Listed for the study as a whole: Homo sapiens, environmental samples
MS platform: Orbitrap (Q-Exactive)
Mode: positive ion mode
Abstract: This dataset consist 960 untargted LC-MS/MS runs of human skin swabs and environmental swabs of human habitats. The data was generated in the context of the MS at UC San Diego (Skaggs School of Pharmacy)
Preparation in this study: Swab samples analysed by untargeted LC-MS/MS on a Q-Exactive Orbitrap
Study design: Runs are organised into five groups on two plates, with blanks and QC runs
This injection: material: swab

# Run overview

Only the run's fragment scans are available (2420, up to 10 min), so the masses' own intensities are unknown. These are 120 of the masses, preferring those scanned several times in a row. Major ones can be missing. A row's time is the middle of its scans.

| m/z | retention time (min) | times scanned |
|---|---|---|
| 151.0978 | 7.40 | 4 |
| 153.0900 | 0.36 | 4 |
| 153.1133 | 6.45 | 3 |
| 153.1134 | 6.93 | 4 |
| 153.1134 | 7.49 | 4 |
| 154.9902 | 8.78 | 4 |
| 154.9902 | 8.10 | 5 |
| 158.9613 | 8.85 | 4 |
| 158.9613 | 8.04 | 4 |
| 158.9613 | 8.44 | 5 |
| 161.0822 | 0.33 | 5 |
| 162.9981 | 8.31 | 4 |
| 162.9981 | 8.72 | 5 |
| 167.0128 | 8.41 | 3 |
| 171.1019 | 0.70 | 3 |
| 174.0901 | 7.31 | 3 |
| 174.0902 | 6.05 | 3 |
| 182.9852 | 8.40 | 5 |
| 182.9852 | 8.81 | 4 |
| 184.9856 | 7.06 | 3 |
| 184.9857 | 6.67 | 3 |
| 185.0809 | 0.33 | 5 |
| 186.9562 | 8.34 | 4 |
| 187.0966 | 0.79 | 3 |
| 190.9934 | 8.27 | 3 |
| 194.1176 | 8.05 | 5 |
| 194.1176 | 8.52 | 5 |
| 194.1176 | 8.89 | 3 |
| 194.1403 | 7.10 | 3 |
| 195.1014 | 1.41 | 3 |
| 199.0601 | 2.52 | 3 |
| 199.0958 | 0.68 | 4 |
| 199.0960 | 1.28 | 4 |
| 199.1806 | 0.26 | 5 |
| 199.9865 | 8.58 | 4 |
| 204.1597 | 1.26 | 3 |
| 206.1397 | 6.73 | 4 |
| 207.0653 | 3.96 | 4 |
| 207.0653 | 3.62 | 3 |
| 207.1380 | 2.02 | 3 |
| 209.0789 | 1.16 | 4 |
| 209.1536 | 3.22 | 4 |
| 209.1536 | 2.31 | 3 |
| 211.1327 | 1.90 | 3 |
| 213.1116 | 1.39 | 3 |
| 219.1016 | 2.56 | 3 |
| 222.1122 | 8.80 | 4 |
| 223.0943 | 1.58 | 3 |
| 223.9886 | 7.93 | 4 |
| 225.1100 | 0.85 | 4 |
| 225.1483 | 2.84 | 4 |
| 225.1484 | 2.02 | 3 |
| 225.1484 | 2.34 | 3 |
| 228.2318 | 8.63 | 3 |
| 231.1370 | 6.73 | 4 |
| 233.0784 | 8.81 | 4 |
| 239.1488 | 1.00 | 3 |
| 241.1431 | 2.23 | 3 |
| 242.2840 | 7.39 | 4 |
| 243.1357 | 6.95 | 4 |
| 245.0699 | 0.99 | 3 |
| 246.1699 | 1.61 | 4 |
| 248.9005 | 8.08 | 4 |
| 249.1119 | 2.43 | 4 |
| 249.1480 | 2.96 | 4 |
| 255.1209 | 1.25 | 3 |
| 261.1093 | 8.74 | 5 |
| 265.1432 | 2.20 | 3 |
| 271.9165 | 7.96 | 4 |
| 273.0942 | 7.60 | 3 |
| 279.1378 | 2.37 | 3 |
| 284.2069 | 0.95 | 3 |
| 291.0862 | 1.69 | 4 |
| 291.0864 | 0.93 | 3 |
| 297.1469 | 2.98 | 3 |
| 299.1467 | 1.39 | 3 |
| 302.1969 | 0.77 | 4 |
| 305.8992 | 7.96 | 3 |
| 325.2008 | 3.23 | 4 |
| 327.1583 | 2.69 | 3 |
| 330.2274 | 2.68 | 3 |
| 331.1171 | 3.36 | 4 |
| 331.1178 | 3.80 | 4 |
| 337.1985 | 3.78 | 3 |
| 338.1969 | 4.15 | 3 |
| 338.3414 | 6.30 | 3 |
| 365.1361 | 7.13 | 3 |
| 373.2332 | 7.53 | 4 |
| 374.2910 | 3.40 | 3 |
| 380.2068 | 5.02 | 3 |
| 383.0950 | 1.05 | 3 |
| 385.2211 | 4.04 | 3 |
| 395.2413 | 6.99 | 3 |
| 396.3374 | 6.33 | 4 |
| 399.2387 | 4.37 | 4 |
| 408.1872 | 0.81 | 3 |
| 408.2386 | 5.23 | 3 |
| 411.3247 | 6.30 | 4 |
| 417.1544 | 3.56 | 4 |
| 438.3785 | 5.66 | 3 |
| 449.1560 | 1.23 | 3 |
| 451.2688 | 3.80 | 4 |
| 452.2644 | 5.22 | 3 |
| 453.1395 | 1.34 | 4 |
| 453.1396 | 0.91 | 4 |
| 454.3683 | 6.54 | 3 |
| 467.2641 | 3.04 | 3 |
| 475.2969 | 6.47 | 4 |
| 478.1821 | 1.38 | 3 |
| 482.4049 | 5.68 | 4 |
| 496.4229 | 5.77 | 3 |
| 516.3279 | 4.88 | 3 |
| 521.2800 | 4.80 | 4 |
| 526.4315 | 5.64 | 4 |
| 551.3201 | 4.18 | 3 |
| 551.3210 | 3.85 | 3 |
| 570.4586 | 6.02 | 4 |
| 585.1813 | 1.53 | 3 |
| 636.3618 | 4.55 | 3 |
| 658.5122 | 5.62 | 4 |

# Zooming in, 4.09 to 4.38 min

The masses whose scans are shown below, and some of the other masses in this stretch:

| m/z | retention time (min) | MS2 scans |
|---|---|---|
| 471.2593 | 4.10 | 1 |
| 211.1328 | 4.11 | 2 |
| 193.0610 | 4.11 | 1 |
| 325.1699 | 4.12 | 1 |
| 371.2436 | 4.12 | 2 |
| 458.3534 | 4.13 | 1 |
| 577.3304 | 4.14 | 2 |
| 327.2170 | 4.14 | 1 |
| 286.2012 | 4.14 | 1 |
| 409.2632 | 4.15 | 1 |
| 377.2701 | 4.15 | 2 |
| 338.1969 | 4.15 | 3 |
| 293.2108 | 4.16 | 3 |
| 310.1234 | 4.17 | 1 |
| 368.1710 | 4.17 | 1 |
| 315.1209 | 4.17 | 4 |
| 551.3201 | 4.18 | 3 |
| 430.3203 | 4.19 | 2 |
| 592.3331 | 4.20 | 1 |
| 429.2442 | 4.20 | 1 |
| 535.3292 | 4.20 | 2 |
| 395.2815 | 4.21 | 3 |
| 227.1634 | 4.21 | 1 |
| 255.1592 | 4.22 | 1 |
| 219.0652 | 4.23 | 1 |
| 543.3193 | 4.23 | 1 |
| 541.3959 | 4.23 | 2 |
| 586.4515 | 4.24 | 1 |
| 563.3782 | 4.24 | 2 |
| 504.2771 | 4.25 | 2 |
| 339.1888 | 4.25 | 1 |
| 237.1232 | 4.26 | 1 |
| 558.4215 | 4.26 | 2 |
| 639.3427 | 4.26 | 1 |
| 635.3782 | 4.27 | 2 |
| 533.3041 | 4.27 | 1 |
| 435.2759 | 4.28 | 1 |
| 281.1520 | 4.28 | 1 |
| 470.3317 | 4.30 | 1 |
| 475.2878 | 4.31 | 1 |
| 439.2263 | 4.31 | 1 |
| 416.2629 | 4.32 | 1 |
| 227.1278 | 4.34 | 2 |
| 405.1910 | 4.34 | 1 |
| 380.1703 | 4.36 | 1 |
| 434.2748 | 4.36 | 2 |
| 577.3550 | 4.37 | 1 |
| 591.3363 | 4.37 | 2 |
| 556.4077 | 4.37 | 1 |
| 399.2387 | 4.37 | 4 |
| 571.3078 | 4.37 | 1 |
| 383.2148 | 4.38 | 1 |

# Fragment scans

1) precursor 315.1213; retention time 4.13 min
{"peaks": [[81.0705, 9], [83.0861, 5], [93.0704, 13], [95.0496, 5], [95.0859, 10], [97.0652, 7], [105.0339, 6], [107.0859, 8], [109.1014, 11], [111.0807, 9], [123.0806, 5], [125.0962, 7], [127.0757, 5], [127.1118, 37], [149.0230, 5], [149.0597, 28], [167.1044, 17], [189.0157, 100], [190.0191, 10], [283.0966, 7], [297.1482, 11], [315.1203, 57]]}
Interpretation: Fragments with one fitting formula: 127.1118 C8H15O+, 111.0807 C7H11O+, 109.1014 C8H13+, 107.0859 C8H11+, 97.0652 C6H9O+, 95.0859 C7H11+, 95.0496 C6H7O+, 93.0704 C7H9+, 81.0705 C6H9+. Formula: undetermined. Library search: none.

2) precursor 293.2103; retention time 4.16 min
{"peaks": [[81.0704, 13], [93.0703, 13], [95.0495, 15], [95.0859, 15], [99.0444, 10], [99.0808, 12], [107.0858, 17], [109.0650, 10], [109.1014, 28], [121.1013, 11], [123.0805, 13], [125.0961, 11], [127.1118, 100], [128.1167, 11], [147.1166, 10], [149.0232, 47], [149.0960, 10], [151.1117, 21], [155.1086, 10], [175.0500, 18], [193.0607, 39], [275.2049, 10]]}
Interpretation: C18H29O3+; most likely C18H28O3 as [M+H]+. No structure assigned. (p = 0.75).
Peak assignments: m/z 81.0704 C6H9+; m/z 93.0703 C7H9+; m/z 95.0495 C6H7O+; m/z 95.0859 C7H11+; m/z 99.0444 C5H7O2+; m/z 99.0808 C6H11O+; m/z 107.0858 C8H11+; m/z 109.0650 C7H9O+; m/z 109.1014 C8H13+; m/z 127.1118 C8H15O+; m/z 147.1166 C11H15+; m/z 151.1117 C10H15O+

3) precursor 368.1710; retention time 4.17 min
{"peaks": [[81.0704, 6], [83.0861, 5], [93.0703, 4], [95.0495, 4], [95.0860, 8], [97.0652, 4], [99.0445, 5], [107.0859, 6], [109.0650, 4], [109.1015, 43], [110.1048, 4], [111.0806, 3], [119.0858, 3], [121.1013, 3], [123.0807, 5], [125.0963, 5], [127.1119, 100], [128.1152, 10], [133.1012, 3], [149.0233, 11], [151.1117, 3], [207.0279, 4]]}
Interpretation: C18H26NO7+; most likely C18H22O7 as [M+NH4]+. No structure assigned. (p = 0.88). Class: Benzene and substituted derivatives.
Peak assignments: m/z 81.0704 C6H9+; m/z 83.0861 C6H11+; m/z 95.0860 C7H11+; m/z 99.0445 C5H7O2+; m/z 107.0859 C8H11+; m/z 109.0650 C7H9O+; m/z 109.1015 C8H13+; m/z 127.1119 C8H15O+; m/z 149.0233 C8H5O3+

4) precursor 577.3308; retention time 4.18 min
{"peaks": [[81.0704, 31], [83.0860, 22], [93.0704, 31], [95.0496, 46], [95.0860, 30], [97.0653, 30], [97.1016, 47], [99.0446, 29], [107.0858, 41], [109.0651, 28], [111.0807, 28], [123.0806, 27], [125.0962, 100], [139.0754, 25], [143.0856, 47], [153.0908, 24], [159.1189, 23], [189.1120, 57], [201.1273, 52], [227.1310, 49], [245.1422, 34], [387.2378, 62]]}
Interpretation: Fragments with one fitting formula: 143.0856 C11H11+, 111.0807 C7H11O+, 109.0651 C7H9O+, 107.0858 C8H11+, 99.0446 C5H7O2+, 97.1016 C7H13+, 97.0653 C6H9O+, 95.0860 C7H11+, 95.0496 C6H7O+, 93.0704 C7H9+, 83.0860 C6H11+, 81.0704 C6H9+. Formula: undetermined. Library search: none.

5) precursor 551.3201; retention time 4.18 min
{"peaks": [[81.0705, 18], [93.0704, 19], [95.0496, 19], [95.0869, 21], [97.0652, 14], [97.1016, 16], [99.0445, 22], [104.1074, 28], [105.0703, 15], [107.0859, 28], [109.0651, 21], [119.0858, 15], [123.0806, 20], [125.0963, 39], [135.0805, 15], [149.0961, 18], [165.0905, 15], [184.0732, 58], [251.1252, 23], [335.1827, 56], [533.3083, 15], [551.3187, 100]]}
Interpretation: Mass differences fit H2O to 533.3083. Fragments with one fitting formula: 119.0858 C9H11+, 109.0651 C7H9O+, 107.0859 C8H11+, 105.0703 C8H9+, 104.1074 C5H14NO+, 99.0445 C5H7O2+, 97.1016 C7H13+, 97.0652 C6H9O+, 95.0496 C6H7O+, 93.0704 C7H9+, 81.0705 C6H9+. Formula: undetermined. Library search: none.

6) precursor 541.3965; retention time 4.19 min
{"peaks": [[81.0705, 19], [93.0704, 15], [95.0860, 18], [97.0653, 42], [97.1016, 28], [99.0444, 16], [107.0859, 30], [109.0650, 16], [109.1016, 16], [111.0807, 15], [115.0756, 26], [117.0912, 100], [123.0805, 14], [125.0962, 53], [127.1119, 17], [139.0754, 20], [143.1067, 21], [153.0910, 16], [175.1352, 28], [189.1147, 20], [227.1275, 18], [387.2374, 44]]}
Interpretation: [M+H]+ of C27H56O10; best candidate, uncertain: PPG (9), CC(O)COC(C)COC(C)COC(C)COC(C)COC(C)COC(C)COC(C)COC(C)CO. A better scan would help confirm this. (p = 0.55).
Peak assignments: m/z 81.0705 C6H9+; m/z 93.0704 C7H9+; m/z 95.0860 C7H11+; m/z 97.0653 C6H9O+; m/z 97.1016 C7H13+; m/z 99.0444 C5H7O2+; m/z 107.0859 C8H11+; m/z 109.0650 C7H9O+; m/z 109.1016 C8H13+; m/z 111.0807 C7H11O+; m/z 115.0756 C6H11O2+; m/z 117.0912 C6H13O2+; m/z 127.1119 C8H15O+; m/z 139.0754 C8H11O2+; m/z 143.1067 C8H15O2+; m/z 153.0910 C9H13O2+; m/z 227.1275 C12H19O4+
Chance of each structure for C27H56O10 [M+H]+: 0.55 PPG (9), CC(O)COC(C)COC(C)COC(C)COC(C)COC(C)COC(C)COC(C)COC(C)CO; 0.45 none of these

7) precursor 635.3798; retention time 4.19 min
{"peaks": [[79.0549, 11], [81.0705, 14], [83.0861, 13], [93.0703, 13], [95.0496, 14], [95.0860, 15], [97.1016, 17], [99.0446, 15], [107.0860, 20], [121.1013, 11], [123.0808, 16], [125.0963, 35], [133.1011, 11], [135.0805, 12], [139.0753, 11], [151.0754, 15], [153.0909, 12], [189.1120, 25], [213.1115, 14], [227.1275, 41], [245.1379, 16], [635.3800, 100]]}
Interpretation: Tentative composition C35H55O10+. A better scan would help confirm this. (p = 0.75).
Peak assignments: m/z 79.0549 C6H7+; m/z 81.0705 C6H9+; m/z 83.0861 C6H11+; m/z 93.0703 C7H9+; m/z 95.0496 C6H7O+; m/z 95.0860 C7H11+; m/z 97.1016 C7H13+; m/z 99.0446 C5H7O2+; m/z 107.0860 C8H11+; m/z 139.0753 C8H11O2+; m/z 151.0754 C9H11O2+; m/z 153.0909 C9H13O2+; m/z 189.1120 C9H17O4+; m/z 213.1115 C11H17O4+; m/z 227.1275 C12H19O4+; m/z 245.1379 C12H21O5+; m/z 635.3800 precursor

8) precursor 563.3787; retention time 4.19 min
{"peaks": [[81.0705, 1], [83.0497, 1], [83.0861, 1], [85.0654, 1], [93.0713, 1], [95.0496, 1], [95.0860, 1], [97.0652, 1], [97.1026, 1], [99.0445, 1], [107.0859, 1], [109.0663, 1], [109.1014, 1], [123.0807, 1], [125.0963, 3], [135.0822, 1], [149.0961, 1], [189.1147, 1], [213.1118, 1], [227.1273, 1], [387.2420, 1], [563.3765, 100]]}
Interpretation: Comes out with scan 6, and together they fit one molecule, C27H56O10, as [M+H]+ there and [M+Na]+ here. [M+Na]+ of C27H56O10; best candidate, uncertain: PPG (9), CC(O)COC(C)COC(C)COC(C)COC(C)COC(C)COC(C)COC(C)COC(C)CO. This ion alone may not settle the call. (p = 0.50).
Peak assignments: m/z 81.0705 C6H9+; m/z 83.0497 C5H7O+; m/z 83.0861 C6H11+; m/z 85.0654 C5H9O+; m/z 95.0496 C6H7O+; m/z 95.0860 C7H11+; m/z 97.0652 C6H9O+; m/z 99.0445 C5H7O2+; m/z 107.0859 C8H11+; m/z 109.1014 C8H13+; m/z 213.1118 C11H17O4+; m/z 227.1273 C12H19O4+; m/z 563.3765 precursor

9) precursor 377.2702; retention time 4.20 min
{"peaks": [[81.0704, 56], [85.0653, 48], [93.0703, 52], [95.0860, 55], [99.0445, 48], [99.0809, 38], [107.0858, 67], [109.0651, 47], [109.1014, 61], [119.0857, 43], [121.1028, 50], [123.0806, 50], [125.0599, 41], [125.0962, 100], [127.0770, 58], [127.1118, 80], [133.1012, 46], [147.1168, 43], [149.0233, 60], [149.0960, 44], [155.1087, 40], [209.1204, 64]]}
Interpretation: The ion is best explained as C23H37O4+.
Peak assignments: m/z 81.0704 C6H9+; m/z 85.0653 C5H9O+; m/z 93.0703 C7H9+; m/z 95.0860 C7H11+; m/z 99.0445 C5H7O2+; m/z 99.0809 C6H11O+; m/z 107.0858 C8H11+; m/z 109.0651 C7H9O+; m/z 109.1014 C8H13+; m/z 119.0857 C9H11+; m/z 125.0599 C7H9O2+; m/z 127.1118 C8H15O+; m/z 147.1168 C11H15+; m/z 149.0233 C8H5O3+

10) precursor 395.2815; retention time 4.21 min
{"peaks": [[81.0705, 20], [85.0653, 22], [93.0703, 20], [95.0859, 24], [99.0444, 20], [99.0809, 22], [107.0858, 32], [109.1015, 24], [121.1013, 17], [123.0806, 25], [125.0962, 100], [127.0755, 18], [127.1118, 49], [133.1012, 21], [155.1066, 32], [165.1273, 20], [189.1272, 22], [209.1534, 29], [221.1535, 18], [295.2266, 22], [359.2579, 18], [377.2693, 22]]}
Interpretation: Fragments with one fitting formula: 165.1273 C11H17O+, 155.1066 C9H15O2+, 127.1118 C8H15O+, 127.0755 C7H11O2+, 109.1015 C8H13+, 107.0858 C8H11+, 99.0809 C6H11O+, 99.0444 C5H7O2+, 95.0859 C7H11+, 93.0703 C7H9+, 85.0653 C5H9O+, 81.0705 C6H9+. Ranked ion formulas (unconfirmed): C20H43O5S+, score 0.08. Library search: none.

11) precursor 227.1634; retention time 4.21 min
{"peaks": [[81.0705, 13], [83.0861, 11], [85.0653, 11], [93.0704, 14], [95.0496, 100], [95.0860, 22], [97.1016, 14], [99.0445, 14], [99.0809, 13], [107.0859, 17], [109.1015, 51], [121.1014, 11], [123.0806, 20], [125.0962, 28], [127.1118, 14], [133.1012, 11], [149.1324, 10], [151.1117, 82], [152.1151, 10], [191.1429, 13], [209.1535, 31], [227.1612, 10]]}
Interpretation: Composition C13H23O3+; not identified further. (p = 1.00).
Peak assignments: m/z 81.0705 C6H9+; m/z 83.0861 C6H11+; m/z 85.0653 C5H9O+; m/z 93.0704 C7H9+; m/z 95.0496 C6H7O+; m/z 95.0860 C7H11+; m/z 97.1016 C7H13+; m/z 99.0445 C5H7O2+; m/z 99.0809 C6H11O+; m/z 107.0859 C8H11+; m/z 109.1015 C8H13+; m/z 127.1118 C8H15O+; m/z 149.1324 C11H17+; m/z 151.1117 C10H15O+; m/z 191.1429 C13H19O+; m/z 209.1535 C13H21O2+

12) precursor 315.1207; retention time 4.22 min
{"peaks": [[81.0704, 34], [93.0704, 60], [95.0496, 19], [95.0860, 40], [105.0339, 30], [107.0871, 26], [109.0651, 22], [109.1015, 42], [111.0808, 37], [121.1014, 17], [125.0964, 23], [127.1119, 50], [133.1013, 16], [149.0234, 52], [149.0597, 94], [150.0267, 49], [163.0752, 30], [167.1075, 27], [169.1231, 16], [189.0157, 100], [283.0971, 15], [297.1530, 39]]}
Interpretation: Fragments with one fitting formula: 169.1231 C10H17O2+, 167.1075 C10H15O2+, 127.1119 C8H15O+, 111.0808 C7H11O+, 109.1015 C8H13+, 109.0651 C7H9O+, 95.0860 C7H11+, 95.0496 C6H7O+, 93.0704 C7H9+, 81.0704 C6H9+. Ranked ion formulas (unconfirmed): C11H24O8P+, score 0.11. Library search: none.

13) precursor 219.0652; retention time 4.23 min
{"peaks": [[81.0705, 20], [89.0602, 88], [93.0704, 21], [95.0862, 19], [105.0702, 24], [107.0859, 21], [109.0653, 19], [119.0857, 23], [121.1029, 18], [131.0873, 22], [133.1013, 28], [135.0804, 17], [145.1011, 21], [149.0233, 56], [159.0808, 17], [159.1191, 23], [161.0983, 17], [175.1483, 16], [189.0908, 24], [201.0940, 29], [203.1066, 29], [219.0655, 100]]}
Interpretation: Tentative composition C12H11O4+.

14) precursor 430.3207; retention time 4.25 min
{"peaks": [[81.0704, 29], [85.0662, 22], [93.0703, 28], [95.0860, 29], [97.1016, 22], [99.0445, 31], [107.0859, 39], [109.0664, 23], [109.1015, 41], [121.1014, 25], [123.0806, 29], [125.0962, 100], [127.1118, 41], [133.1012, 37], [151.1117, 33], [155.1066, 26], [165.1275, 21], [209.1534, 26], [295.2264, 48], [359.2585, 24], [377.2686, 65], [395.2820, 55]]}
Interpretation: Fragments with one fitting formula: 165.1275 C11H17O+, 155.1066 C9H15O2+, 151.1117 C10H15O+, 127.1118 C8H15O+, 109.1015 C8H13+, 107.0859 C8H11+, 99.0445 C5H7O2+, 97.1016 C7H13+, 95.0860 C7H11+, 93.0703 C7H9+, 81.0704 C6H9+. Formula: undetermined. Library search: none.

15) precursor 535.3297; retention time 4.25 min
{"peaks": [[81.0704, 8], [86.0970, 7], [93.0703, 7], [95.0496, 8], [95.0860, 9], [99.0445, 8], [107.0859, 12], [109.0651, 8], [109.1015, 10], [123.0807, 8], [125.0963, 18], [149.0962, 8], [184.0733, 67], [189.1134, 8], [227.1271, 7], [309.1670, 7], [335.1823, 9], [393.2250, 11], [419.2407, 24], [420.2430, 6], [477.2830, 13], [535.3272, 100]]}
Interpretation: Fragments with one fitting formula: 109.1015 C8H13+, 109.0651 C7H9O+, 107.0859 C8H11+, 99.0445 C5H7O2+, 95.0860 C7H11+, 95.0496 C6H7O+, 93.0703 C7H9+, 86.0970 C5H12N+, 81.0704 C6H9+. Formula: undetermined. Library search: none.

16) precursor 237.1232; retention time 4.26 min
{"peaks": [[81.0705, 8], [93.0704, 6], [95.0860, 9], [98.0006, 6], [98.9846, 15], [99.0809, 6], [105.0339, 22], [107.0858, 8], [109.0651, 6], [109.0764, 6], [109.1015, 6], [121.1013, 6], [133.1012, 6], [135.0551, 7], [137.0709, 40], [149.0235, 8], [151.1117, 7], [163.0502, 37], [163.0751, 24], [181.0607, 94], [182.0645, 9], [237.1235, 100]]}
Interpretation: C12H17N2O3+; most likely C12H16N2O3 as [M+H]+. No structure assigned. (p = 0.78).
Peak assignments: m/z 81.0705 C6H9+; m/z 93.0704 C7H9+; m/z 95.0860 C7H11+; m/z 99.0809 C6H11O+; m/z 105.0339 C7H5O+; m/z 107.0858 C8H11+; m/z 109.0651 C7H9O+; m/z 109.0764 C6H9N2+; m/z 109.1015 C8H13+; m/z 135.0551 C7H7N2O+; m/z 137.0709 C7H9N2O+; m/z 149.0235 C8H5O3+; m/z 151.1117 C10H15O+; m/z 163.0502 C8H7N2O2+; m/z 163.0751 C10H11O2+; m/z 181.0607 C8H9N2O3+; m/z 237.1235 precursor

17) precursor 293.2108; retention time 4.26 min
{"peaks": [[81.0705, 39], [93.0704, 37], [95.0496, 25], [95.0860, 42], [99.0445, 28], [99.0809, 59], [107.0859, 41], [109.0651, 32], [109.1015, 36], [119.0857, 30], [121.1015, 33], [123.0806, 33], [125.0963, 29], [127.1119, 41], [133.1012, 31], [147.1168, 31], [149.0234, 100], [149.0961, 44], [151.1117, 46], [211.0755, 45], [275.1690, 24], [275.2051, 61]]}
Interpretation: C18H29O3+; most likely C18H28O3 as [M+H]+. No structure assigned. (p = 0.92).
Peak assignments: m/z 81.0705 C6H9+; m/z 93.0704 C7H9+; m/z 95.0496 C6H7O+; m/z 95.0860 C7H11+; m/z 99.0445 C5H7O2+; m/z 99.0809 C6H11O+; m/z 107.0859 C8H11+; m/z 109.0651 C7H9O+; m/z 109.1015 C8H13+; m/z 119.0857 C9H11+; m/z 127.1119 C8H15O+; m/z 147.1168 C11H15+; m/z 151.1117 C10H15O+

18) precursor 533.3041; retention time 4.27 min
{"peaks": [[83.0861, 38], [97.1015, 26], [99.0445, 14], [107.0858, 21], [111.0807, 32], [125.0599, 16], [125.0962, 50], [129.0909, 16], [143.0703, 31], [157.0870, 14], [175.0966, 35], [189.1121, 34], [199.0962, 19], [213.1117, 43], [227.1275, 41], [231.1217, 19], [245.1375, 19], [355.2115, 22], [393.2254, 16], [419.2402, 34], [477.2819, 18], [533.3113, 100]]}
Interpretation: Fragments with one fitting formula: 143.0703 C7H11O3+, 129.0909 C7H13O2+, 125.0599 C7H9O2+, 111.0807 C7H11O+, 107.0858 C8H11+, 99.0445 C5H7O2+, 97.1015 C7H13+, 83.0861 C6H11+. Formula: undetermined. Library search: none.

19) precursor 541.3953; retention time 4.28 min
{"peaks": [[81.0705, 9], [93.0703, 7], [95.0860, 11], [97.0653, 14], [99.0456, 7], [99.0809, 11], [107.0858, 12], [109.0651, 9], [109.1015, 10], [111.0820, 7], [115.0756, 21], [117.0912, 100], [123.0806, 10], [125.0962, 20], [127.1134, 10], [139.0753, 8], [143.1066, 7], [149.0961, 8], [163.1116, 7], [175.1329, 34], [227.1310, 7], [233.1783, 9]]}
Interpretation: Tentatively PPG (9), CC(O)COC(C)COC(C)COC(C)COC(C)COC(C)COC(C)COC(C)COC(C)CO or a related isomer (C27H56O10, [M+H]+). (p = 0.65).
Peak assignments: m/z 81.0705 C6H9+; m/z 93.0703 C7H9+; m/z 95.0860 C7H11+; m/z 97.0653 C6H9O+; m/z 99.0809 C6H11O+; m/z 107.0858 C8H11+; m/z 109.0651 C7H9O+; m/z 109.1015 C8H13+; m/z 115.0756 C6H11O2+; m/z 117.0912 C6H13O2+; m/z 139.0753 C8H11O2+; m/z 143.1066 C8H15O2+; m/z 163.1116 C11H15O+; m/z 175.1329 C9H19O3+
Chance of each structure for C27H56O10 [M+H]+: 0.32 PPG (9), CC(O)COC(C)COC(C)COC(C)COC(C)COC(C)COC(C)COC(C)COC(C)CO; 0.68 none of these

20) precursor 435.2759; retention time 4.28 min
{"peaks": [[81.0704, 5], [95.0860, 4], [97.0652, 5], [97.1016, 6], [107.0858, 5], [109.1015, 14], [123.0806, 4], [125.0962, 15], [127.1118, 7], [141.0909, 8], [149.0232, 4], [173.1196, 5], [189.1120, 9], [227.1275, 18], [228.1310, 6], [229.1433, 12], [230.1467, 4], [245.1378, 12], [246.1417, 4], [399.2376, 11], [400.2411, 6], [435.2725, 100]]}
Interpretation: Ranked ion formulas (unconfirmed): C25H39O6+, score 0.54. Assuming C25H39O6+: fragments: 245.1378 C12H21O5+, 229.1433 C12H21O4+, 227.1275 C12H19O4+, 189.1120 C9H17O4+, 149.0232 C8H5O3+, 141.0909 C8H13O2+, 127.1118 C8H15O+, 109.1015 C8H13+, 107.0858 C8H11+, 97.1016 C7H13+, 97.0652 C6H9O+, 95.0860 C7H11+, 81.0704 C6H9+. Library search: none.

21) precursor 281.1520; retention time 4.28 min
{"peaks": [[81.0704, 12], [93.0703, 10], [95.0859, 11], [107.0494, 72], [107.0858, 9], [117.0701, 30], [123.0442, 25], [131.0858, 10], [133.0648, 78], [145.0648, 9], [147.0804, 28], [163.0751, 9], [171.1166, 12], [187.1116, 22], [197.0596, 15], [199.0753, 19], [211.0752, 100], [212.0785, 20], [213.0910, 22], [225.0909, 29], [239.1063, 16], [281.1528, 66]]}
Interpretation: C19H21O2+; most likely C19H20O2 as [M+H]+. No structure assigned. (p = 0.85).
Peak assignments: m/z 81.0704 C6H9+; m/z 93.0703 C7H9+; m/z 95.0859 C7H11+; m/z 107.0494 C7H7O+; m/z 107.0858 C8H11+; m/z 117.0701 C9H9+; m/z 123.0442 C7H7O2+; m/z 131.0858 C10H11+; m/z 133.0648 C9H9O+; m/z 145.0648 C10H9O+; m/z 147.0804 C10H11O+; m/z 163.0751 C10H11O2+; m/z 171.1166 C13H15+; m/z 187.1116 C13H15O+; m/z 197.0596 C13H9O2+; m/z 199.0753 C13H11O2+; m/z 211.0752 C14H11O2+; m/z 213.0910 C14H13O2+; m/z 225.0909 C15H13O2+; m/z 239.1063 C16H15O2+; m/z 281.1528 precursor
Chance of each structure for C19H20O2 [M+H]+: 0.46 Oc1ccc2cc1Oc1ccc(cc1)CCCC=CCC2; 0.54 none of these

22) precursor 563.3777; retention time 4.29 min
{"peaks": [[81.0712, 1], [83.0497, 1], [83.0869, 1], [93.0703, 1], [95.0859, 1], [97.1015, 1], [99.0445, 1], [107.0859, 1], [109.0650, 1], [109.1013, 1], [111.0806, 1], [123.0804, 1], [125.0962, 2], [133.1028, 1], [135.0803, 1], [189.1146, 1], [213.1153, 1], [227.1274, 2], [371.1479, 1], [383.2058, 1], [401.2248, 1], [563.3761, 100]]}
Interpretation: Elutes with scan 6, and together they fit one molecule, C27H56O10, as [M+H]+ there and [M+Na]+ here. [M+Na]+ of C27H56O10; best candidate, uncertain: PPG (9), CC(O)COC(C)COC(C)COC(C)COC(C)COC(C)COC(C)COC(C)COC(C)CO. (p = 0.59). Class: Organooxygen compounds. This ion alone may not settle the call.
Peak assignments: m/z 83.0497 C5H7O+; m/z 93.0703 C7H9+; m/z 95.0859 C7H11+; m/z 97.1015 C7H13+; m/z 99.0445 C5H7O2+; m/z 107.0859 C8H11+; m/z 109.0650 C7H9O+; m/z 109.1013 C8H13+; m/z 111.0806 C7H11O+; m/z 227.1274 C12H19O4+; m/z 563.3761 precursor

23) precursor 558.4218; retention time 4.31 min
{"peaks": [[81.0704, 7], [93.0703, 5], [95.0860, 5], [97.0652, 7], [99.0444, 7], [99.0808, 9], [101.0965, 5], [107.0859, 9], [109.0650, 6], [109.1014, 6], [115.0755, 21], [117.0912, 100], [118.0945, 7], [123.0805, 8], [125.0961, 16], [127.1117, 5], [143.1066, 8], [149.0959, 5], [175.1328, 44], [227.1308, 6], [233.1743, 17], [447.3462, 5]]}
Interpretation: Elutes with scan 6, and the two masses fit one molecule, C27H56O10, as [M+H]+ there and [M+NH4]+ here. [M+NH4]+ of C27H56O10, probably PPG (9), CC(O)COC(C)COC(C)COC(C)COC(C)COC(C)COC(C)COC(C)COC(C)CO. (p = 0.82).
Peak assignments: m/z 81.0704 C6H9+; m/z 93.0703 C7H9+; m/z 95.0860 C7H11+; m/z 97.0652 C6H9O+; m/z 99.0444 C5H7O2+; m/z 99.0808 C6H11O+; m/z 101.0965 C6H13O+; m/z 107.0859 C8H11+; m/z 109.0650 C7H9O+; m/z 109.1014 C8H13+; m/z 115.0755 C6H11O2+; m/z 117.0912 C6H13O2+; m/z 127.1117 C8H15O+; m/z 143.1066 C8H15O2+; m/z 175.1328 C9H19O3+; m/z 233.1743 C12H25O4+
Chance of each structure for C27H56O10 [M+NH4]+: 0.82 PPG (9), CC(O)COC(C)COC(C)COC(C)COC(C)COC(C)COC(C)COC(C)COC(C)CO; 0.18 none of these

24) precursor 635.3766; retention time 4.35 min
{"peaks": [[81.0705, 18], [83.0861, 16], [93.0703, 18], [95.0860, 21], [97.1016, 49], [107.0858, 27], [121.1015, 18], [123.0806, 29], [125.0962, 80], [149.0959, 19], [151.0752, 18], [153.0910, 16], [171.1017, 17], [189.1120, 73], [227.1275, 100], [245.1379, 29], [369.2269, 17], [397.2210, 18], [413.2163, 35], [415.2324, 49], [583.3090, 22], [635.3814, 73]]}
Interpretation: Fragments with one fitting formula: 171.1017 C9H15O3+, 107.0858 C8H11+, 97.1016 C7H13+, 95.0860 C7H11+, 93.0703 C7H9+, 83.0861 C6H11+, 81.0705 C6H9+. Ranked ion formulas (unconfirmed): C35H55O10+, score 0.14. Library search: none.

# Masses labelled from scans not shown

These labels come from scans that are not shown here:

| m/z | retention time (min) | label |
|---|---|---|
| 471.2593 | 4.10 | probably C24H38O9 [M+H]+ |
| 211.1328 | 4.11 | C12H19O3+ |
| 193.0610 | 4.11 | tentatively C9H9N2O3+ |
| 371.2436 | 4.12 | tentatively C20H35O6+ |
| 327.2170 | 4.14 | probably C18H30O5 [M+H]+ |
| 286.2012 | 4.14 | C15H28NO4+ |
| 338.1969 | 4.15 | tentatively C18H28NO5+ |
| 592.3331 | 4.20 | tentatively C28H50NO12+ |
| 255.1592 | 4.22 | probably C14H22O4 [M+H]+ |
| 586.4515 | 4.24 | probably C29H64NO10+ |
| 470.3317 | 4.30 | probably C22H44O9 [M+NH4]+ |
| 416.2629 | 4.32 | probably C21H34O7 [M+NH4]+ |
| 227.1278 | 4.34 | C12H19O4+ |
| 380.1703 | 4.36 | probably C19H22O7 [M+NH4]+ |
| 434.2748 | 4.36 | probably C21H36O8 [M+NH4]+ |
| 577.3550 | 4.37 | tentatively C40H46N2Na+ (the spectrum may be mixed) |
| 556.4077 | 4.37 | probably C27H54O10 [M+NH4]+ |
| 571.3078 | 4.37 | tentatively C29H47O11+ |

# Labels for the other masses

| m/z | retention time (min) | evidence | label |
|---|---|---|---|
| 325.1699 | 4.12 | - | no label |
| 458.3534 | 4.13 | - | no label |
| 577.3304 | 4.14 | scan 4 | no label |
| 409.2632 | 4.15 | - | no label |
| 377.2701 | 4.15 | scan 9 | C23H37O4+ |
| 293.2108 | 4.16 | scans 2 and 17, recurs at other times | probably C18H28O3 [M+H]+ (perhaps background, or a peak's tail) |
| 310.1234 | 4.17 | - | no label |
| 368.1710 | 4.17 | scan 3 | probably C18H22O7 [M+NH4]+ |
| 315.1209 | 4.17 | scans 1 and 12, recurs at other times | no label (perhaps background, or a peak's tail) |
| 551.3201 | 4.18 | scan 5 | no label |
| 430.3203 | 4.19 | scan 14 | no label |
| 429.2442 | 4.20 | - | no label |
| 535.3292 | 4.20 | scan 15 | no label |
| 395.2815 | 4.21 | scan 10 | no label |
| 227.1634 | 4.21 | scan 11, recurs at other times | C13H23O3+ (perhaps background, or a peak's tail) |
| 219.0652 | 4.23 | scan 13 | tentatively C12H11O4+ |
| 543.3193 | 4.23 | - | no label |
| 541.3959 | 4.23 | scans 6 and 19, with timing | probably [M+H]+ of the molecule that gives 558.4215 (likely PPG (9)), usually a lab contaminant |
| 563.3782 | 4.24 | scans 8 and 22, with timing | probably [M+Na]+ of the molecule that gives 558.4215 (likely PPG (9)), usually a lab contaminant |
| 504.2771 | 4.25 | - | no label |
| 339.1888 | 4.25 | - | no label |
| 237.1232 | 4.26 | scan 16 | probably C12H16N2O3 [M+H]+ |
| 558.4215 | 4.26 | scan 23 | likely PPG (9), C27H56O10 [M+NH4]+, usually a lab contaminant |
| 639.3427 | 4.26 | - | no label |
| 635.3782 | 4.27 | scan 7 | tentatively C35H55O10+ |
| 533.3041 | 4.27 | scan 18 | no label |
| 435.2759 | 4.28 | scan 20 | no label |
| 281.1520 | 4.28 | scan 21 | probably C19H20O2 [M+H]+ |
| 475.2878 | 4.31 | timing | probably [M+Na]+ of the molecule that gives 470.3317 (C22H44O9) |
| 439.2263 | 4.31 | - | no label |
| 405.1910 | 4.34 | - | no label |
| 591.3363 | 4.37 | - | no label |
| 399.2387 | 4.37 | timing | probably [M+H-H2O]+ of the molecule that gives 434.2748 (C21H36O8) |
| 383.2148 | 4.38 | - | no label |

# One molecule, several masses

- At 4.26 min, 3 masses probably come from one molecule, likely PPG (9) (C27H56O10), usually a lab contaminant: 558.4215 [M+NH4]+, 541.3959 [M+H]+ and 563.3782 [M+Na]+.
- At 4.30 min, 2 masses probably come from one molecule, C22H44O9: 470.3317 [M+NH4]+ and 475.2878 [M+Na]+.
- At 4.36 min, 2 masses probably come from one molecule, C21H36O8: 434.2748 [M+NH4]+ and 399.2387 [M+H-H2O]+.